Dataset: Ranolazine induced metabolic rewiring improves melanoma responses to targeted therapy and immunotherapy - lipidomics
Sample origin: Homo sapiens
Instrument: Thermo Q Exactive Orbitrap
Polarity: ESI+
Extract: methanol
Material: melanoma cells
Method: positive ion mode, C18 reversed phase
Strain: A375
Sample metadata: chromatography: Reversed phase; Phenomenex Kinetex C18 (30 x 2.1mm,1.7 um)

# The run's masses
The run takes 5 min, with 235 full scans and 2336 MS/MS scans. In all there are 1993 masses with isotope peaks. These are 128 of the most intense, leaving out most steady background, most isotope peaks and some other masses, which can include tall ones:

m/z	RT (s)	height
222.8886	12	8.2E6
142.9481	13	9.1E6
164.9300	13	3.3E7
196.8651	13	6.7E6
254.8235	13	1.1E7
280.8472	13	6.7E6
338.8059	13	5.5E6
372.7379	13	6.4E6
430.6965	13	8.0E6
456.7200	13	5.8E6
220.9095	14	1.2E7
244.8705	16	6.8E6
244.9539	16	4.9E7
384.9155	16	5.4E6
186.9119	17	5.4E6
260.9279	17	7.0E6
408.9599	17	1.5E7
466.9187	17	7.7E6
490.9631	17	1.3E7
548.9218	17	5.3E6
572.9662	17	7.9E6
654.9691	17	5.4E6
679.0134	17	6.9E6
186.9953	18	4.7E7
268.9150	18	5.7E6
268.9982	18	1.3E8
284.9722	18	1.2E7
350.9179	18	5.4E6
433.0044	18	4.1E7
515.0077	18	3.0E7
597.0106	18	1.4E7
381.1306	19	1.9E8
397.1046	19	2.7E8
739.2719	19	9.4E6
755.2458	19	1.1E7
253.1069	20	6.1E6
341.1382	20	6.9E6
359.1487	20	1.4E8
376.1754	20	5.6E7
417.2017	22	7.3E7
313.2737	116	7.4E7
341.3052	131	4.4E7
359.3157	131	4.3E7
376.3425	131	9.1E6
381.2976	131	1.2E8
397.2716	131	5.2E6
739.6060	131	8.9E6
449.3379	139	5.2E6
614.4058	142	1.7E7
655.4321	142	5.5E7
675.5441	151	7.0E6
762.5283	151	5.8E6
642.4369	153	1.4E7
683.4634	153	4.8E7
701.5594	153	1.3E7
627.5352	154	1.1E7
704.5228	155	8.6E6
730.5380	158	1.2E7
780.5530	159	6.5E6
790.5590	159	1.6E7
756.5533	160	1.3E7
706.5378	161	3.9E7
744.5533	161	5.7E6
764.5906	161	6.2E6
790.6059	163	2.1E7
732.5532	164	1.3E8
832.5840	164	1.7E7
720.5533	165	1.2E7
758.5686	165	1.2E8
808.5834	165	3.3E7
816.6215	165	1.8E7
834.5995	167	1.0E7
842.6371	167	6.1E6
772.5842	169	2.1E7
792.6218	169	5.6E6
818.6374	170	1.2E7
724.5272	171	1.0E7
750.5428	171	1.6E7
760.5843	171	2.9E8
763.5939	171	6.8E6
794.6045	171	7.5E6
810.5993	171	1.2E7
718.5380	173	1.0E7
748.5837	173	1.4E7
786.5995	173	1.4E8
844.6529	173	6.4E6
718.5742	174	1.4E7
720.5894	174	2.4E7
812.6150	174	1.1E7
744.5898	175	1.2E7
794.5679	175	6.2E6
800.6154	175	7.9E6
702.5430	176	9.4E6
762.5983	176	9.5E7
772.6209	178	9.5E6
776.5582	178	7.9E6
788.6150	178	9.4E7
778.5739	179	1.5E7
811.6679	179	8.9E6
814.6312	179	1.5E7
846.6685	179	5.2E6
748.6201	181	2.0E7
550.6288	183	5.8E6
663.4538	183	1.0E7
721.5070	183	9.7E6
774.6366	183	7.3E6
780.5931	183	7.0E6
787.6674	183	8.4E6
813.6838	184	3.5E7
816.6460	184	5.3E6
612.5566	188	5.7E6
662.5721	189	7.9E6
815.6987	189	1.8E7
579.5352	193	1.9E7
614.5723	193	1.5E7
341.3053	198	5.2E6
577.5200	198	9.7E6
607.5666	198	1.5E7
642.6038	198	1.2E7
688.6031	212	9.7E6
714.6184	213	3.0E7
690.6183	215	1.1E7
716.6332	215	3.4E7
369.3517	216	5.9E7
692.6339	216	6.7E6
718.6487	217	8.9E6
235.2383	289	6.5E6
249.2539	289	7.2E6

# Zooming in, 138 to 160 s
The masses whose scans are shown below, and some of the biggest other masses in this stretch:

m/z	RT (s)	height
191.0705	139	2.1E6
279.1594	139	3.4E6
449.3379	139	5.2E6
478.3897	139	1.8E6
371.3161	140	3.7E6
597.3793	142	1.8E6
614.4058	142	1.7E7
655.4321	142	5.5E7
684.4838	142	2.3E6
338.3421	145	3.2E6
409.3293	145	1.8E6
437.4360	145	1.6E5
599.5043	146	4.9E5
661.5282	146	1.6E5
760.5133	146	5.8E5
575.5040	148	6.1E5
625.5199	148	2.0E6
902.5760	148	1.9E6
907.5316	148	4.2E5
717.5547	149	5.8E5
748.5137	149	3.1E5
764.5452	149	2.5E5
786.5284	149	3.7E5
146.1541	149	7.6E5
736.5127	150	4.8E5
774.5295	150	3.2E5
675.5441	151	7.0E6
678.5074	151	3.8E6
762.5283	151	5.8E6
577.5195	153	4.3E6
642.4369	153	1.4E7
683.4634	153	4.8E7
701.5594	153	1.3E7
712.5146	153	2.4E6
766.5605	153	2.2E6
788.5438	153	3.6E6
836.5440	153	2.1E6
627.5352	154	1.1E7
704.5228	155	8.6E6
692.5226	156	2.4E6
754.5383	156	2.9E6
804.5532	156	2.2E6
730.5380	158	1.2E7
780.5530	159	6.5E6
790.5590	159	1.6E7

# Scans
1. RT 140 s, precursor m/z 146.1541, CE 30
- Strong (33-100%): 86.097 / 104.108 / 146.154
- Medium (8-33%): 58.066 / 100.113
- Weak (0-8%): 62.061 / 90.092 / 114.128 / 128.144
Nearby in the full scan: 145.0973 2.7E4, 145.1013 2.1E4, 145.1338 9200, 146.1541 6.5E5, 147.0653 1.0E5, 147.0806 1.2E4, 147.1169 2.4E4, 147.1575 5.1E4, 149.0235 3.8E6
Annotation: Likely formula C8H19NO ([M+H]+, ion C8H20NO+). Estimated probability 0.90. Class: Organonitrogen compounds.
Peak assignments:
- 58.066 C3H8N+ (loss of C5H12O)
- 62.061 C2H8NO+ (loss of C6H12)
- 86.097 C5H12N+ (loss of C3H8O)
- 90.092 C4H12NO+ (loss of C4H8)
- 100.113 C6H14N+ (loss of C2H6O)
- 104.108 C5H14NO+ (loss of C3H6)
- 114.128 C7H16N+ (loss of CH4O)
- 128.144 C8H18N+ (loss of H2O)
- 146.154 C8H20NO+ precursor
Possible structures for C8H19NO [M+H]+ (probability):
- 31% N-ethyl-N-propylpropan-1-amine oxide, CCC[N+]([O-])(CC)CCC
- 6% CCCC[N+](C)([O-])CCC (in silico)
- 63% something else

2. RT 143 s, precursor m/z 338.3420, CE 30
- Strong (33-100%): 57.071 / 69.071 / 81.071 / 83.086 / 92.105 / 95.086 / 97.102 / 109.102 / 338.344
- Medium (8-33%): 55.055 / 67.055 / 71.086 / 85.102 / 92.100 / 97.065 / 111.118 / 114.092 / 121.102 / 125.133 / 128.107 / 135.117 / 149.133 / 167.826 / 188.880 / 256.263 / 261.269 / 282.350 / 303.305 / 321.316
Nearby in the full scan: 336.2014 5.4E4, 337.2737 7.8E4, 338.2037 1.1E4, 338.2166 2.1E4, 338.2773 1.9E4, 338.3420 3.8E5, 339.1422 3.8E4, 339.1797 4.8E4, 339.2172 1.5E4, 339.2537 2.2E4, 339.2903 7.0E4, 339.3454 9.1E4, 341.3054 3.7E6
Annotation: Level 3: C22H43NO | [M+H]+ | FA 22:1 amide or isomer. (fatty acid amide).
Peak assignments:
- 55.055 C4H7+
- 57.071 C4H9+
- 67.055 C5H7+
- 69.071 C5H9+
- 71.086 C5H11+
- 81.071 C6H9+
- 83.086 C6H11+
- 85.102 C6H13+
- 95.086 C7H11+
- 97.065 C6H9O+
- 97.102 C7H13+
- 109.102 C8H13+
- 111.118 C8H15+
- 114.092 C6H12NO+
- 121.102 C9H13+
- 125.133 C9H17+
- 135.117 C10H15+
- 149.133 C11H17+
- 303.305 C22H39+ (loss of H2O + NH3)
- 321.316 C22H41O+ (loss of NH3)
- 338.344 C22H44NO+ precursor

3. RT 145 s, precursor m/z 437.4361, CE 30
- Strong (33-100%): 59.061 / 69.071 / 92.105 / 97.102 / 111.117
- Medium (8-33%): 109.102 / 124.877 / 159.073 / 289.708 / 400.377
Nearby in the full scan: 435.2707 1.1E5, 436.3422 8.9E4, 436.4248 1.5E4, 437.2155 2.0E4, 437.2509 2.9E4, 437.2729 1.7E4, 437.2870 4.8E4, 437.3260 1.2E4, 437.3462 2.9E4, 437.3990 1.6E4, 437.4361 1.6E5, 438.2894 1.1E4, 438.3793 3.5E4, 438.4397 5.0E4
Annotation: Ion formula probably C29H57O2+. Much of the strong signal is not assigned to this ion. The spectrum may be mixed.

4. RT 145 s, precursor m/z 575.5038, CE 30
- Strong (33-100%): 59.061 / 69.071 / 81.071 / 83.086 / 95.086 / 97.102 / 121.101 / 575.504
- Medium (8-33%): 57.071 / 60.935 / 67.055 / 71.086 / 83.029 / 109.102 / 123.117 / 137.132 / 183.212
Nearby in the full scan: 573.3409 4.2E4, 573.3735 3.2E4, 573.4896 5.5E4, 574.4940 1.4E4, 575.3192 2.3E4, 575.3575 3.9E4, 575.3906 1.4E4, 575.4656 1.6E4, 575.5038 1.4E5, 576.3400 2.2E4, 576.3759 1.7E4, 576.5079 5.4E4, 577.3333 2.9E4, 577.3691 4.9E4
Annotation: Ion formula probably C37H67O4+. Estimated probability 0.61.
Peak assignments:
- 57.071 C4H9+
- 67.055 C5H7+
- 69.071 C5H9+
- 71.086 C5H11+
- 81.071 C6H9+
- 83.086 C6H11+
- 95.086 C7H11+
- 97.102 C7H13+
- 109.102 C8H13+
- 121.101 C9H13+
- 123.117 C9H15+
- 183.212 C13H27+
- 575.504 C37H67O4+ precursor

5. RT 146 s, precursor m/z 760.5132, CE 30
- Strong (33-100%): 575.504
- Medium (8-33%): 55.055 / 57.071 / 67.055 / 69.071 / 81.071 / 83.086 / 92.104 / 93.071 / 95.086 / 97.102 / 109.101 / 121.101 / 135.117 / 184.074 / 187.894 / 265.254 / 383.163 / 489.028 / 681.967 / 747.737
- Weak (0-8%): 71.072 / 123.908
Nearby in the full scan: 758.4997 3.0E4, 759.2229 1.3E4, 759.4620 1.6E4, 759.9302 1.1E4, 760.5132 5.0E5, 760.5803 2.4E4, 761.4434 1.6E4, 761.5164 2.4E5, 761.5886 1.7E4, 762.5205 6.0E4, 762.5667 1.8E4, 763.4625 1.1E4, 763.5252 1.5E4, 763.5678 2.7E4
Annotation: Level 3: PS 34:2 | C40H74NO10P | [M+H]+.
Peak assignments:
- 55.055 C4H7+
- 57.071 C4H9+
- 67.055 C5H7+
- 69.071 C5H9+
- 81.071 C6H9+
- 83.086 C6H11+
- 93.071 C7H9+
- 95.086 C7H11+
- 97.102 C7H13+
- 109.101 C8H13+
- 121.101 C9H13+
- 135.117 C10H15+
- 265.254 C18H33O+
- 383.163 C19H28O6P+
- 575.504 C37H67O4+

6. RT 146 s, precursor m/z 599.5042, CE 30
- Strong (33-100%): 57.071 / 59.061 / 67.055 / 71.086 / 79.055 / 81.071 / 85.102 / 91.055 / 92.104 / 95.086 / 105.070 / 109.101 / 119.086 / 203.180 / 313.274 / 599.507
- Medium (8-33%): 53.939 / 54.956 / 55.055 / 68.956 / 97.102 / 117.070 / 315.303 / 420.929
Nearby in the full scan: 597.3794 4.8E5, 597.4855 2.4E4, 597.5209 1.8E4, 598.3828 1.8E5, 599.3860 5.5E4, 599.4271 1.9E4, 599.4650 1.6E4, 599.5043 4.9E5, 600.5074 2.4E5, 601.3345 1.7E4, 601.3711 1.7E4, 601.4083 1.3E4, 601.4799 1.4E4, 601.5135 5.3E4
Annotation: Ion formula probably C37H68NaO4+. This ion alone may not settle the call. Estimated probability 0.60.
Peak assignments:
- 55.055 C4H7+
- 57.071 C4H9+
- 67.055 C5H7+
- 71.086 C5H11+
- 79.055 C6H7+
- 81.071 C6H9+
- 85.102 C6H13+
- 91.055 C7H7+
- 95.086 C7H11+
- 97.102 C7H13+
- 105.070 C8H9+
- 109.101 C8H13+
- 117.070 C9H9+
- 119.086 C9H11+
- 203.180 C15H23+
- 599.507 C37H68NaO4+ precursor

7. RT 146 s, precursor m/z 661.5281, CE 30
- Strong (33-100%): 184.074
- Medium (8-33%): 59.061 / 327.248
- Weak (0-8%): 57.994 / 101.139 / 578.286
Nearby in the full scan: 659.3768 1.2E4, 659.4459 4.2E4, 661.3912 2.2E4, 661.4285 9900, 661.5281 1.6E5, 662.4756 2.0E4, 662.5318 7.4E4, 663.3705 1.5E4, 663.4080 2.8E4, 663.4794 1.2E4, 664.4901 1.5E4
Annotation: [M+H]+ of SM 31:1;O2, C36H73N2O6P (rule-based lipid annotation).
Peak assignments:
- 59.061 C2H7N2+
- 184.074 C5H15NO4P+

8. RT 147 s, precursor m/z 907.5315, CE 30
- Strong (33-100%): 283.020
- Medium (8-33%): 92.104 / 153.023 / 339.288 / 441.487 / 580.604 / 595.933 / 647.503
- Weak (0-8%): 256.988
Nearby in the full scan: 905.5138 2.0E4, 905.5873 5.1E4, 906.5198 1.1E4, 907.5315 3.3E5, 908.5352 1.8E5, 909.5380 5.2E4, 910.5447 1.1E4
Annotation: [M+Na]+ of PI 38:5, C47H81O13P. This ion alone may not settle the call. Estimated probability 0.91.
Peak assignments:
- 283.020 C6H13NaO9P+
- 339.288 C19H40NaO3+

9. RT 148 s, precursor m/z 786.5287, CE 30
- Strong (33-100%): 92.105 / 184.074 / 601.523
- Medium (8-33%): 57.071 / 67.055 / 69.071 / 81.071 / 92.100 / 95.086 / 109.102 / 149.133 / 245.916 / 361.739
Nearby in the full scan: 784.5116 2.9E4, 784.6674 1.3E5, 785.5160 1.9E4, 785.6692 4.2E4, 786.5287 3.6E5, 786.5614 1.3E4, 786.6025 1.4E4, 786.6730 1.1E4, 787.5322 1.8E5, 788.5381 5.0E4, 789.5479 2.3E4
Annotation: [M+H]+ of PS 36:3, C42H76NO10P (rule-based lipid annotation).
Peak assignments:
- 57.071 C4H9+
- 67.055 C5H7+
- 69.071 C5H9+
- 81.071 C6H9+
- 95.086 C7H11+
- 109.102 C8H13+
- 149.133 C11H17+
- 601.523 C39H69O4+

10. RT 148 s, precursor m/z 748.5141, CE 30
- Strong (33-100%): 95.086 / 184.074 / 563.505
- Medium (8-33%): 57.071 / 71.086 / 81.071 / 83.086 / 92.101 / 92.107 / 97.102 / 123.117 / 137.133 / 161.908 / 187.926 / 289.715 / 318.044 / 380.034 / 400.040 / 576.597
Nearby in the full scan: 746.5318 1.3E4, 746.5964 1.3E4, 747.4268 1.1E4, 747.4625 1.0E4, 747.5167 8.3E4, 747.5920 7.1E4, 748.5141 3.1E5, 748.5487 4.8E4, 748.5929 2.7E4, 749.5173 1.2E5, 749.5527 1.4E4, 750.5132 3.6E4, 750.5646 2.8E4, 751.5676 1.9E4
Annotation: Lipid: PS 33:1 (C39H74NO10P, [M+H]+).
Peak assignments:
- 57.071 C4H9+
- 71.086 C5H11+
- 81.071 C6H9+
- 83.086 C6H11+
- 95.086 C7H11+
- 97.102 C7H13+
- 123.117 C9H15+
- 137.133 C10H17+
- 563.505 C36H67O4+

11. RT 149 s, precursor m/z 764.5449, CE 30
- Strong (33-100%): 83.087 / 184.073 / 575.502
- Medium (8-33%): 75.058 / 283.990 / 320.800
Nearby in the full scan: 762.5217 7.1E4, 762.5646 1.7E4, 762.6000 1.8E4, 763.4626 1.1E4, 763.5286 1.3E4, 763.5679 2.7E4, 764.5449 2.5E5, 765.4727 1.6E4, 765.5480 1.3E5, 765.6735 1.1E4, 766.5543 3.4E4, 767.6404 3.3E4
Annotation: Ion formula probably C40H79NO10P+. A better scan would help confirm this.

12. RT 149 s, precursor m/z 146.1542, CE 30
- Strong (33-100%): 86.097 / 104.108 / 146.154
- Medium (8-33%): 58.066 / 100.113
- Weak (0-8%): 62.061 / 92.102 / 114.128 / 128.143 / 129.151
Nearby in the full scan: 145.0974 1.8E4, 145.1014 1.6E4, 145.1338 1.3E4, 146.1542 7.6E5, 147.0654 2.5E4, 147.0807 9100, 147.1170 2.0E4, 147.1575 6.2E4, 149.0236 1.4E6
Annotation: Likely formula C8H19NO ([M+H]+, ion C8H20NO+). Estimated probability 0.90. Class: Organonitrogen compounds.
Peak assignments:
- 58.066 C3H8N+ (loss of C5H12O)
- 62.061 C2H8NO+ (loss of C6H12)
- 86.097 C5H12N+ (loss of C3H8O)
- 100.113 C6H14N+ (loss of C2H6O)
- 104.108 C5H14NO+ (loss of C3H6)
- 114.128 C7H16N+ (loss of CH4O)
- 128.143 C8H18N+ (loss of H2O)
- 146.154 C8H20NO+ precursor
Possible structures for C8H19NO [M+H]+ (probability):
- 31% N-ethyl-N-propylpropan-1-amine oxide, CCC[N+]([O-])(CC)CCC
- 6% CCCC[N+](C)([O-])CCC (in silico)
- 63% something else

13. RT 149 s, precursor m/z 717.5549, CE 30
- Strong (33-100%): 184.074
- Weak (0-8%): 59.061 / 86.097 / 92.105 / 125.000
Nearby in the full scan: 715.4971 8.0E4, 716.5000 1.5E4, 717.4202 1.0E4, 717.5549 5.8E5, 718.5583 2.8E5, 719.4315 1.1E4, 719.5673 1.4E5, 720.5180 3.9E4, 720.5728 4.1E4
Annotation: Ion formula probably C39H78N2O7P+.
Peak assignments:
- 59.061 C2H7N2+
- 86.097 C5H12N+
- 125.000 C2H6O4P+
- 184.074 C5H15NO4P+

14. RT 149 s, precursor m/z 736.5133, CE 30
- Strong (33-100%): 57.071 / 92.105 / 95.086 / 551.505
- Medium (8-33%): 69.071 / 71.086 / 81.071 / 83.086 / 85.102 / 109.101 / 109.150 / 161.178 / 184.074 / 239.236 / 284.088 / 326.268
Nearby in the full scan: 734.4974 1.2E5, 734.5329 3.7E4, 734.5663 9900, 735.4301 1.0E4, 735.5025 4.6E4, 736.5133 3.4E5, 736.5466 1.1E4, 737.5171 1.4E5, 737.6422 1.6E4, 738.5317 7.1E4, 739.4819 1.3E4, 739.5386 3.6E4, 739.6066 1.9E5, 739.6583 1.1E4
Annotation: Fragments are those of a phosphatidylserine. Mass fits PS 32:0, C38H74NO10P, as [M+H]+.
Peak assignments:
- 57.071 C4H9+
- 69.071 C5H9+
- 71.086 C5H11+
- 81.071 C6H9+
- 83.086 C6H11+
- 85.102 C6H13+
- 95.086 C7H11+
- 109.101 C8H13+
- 551.505 C35H67O4+

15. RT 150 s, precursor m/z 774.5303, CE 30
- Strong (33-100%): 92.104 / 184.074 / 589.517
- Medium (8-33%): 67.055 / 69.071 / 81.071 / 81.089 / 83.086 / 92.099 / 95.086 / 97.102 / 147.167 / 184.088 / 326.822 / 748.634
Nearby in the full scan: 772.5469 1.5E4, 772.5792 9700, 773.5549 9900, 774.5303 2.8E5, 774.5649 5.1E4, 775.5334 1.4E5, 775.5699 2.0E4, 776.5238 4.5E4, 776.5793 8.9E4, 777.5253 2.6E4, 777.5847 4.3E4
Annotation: The ion is C41H77NO10P+. Estimated probability 0.96. Class: Glycerophospholipids.
Peak assignments:
- 67.055 C5H7+
- 69.071 C5H9+
- 81.071 C6H9+
- 83.086 C6H11+
- 95.086 C7H11+
- 97.102 C7H13+
- 184.074 C5H15NO4P+
- 184.088 C13H12O+•

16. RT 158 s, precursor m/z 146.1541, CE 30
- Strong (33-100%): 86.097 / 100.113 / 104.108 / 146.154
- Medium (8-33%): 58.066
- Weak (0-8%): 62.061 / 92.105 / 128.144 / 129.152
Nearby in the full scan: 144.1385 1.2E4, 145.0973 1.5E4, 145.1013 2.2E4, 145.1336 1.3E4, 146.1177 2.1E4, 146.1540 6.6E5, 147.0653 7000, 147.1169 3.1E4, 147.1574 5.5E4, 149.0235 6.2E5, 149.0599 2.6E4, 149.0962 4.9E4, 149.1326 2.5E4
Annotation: Likely formula C8H19NO ([M+H]+, ion C8H20NO+). Estimated probability 0.90. Class: Organonitrogen compounds.
Peak assignments:
- 58.066 C3H8N+ (loss of C5H12O)
- 62.061 C2H8NO+ (loss of C6H12)
- 86.097 C5H12N+ (loss of C3H8O)
- 100.113 C6H14N+ (loss of C2H6O)
- 104.108 C5H14NO+ (loss of C3H6)
- 128.144 C8H18N+ (loss of H2O)
- 146.154 C8H20NO+ precursor
Possible structures for C8H19NO [M+H]+ (probability):
- 31% N-ethyl-N-propylpropan-1-amine oxide, CCC[N+]([O-])(CC)CCC
- 6% CCCC[N+](C)([O-])CCC (in silico)
- 63% something else

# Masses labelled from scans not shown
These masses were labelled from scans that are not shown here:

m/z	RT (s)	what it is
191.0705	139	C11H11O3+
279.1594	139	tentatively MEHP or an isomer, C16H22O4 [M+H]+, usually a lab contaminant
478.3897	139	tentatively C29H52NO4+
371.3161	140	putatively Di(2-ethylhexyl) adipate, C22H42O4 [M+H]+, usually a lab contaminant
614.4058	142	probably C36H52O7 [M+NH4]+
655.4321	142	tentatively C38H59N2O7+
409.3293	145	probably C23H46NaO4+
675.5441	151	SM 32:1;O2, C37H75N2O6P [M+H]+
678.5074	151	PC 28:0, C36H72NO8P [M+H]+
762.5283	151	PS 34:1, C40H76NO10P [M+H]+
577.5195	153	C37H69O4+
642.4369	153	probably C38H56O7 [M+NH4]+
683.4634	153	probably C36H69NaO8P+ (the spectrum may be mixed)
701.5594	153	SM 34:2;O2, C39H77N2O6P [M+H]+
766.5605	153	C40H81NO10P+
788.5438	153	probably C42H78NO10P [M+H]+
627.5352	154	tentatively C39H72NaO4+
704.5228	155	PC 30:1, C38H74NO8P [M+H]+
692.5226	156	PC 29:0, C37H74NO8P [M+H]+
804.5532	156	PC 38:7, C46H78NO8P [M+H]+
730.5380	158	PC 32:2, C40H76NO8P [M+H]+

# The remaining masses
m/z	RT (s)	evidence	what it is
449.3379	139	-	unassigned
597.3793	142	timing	probably [M+H]+ of the molecule that gives 614.4058 (C36H52O7)
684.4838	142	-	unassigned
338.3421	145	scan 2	tentatively FA 22:1 amide or an isomer, C22H43NO [M+H]+, usually a lab contaminant
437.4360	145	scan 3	tentatively C29H57O2+ (the spectrum may be mixed)
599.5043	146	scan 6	tentatively C37H68NaO4+
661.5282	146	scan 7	SM 31:1;O2, C36H73N2O6P [M+H]+
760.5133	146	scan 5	PS 34:2, C40H74NO10P [M+H]+
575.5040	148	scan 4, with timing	C37H67O4+, probably an in-source fragment of the molecule that gives 760.5133 (PS 34:2)
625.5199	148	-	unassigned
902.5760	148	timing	probably [M+NH4]+ of the molecule that gives 907.5316 (likely PI 38:5)
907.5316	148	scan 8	likely PI 38:5, C47H81O13P [M+Na]+
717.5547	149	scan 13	tentatively C39H78N2O7P+
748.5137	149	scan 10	PS 33:1, C39H74NO10P [M+H]+
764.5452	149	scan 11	tentatively C40H79NO10P+
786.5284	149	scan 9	PS 36:3, C42H76NO10P [M+H]+
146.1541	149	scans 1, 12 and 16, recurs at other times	probably C8H19NO [M+H]+ (perhaps background, or a peak's tail)
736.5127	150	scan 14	PS 32:0, C38H74NO10P [M+H]+
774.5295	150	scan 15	C41H77NO10P+
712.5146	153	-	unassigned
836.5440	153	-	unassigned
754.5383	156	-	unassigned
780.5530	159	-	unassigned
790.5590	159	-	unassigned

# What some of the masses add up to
- At 142 s, 2 masses probably come from one molecule, C36H52O7: 614.4058 [M+NH4]+ and 597.3793 [M+H]+.
- At 146 s, 2 masses probably come from one molecule, PS 34:2 (C40H74NO10P): 760.5133 [M+H]+ and 575.5040 fragment.
- At 148 s, 2 masses probably come from one molecule, likely PI 38:5 (C47H81O13P): 907.5316 [M+Na]+ and 902.5760 [M+NH4]+.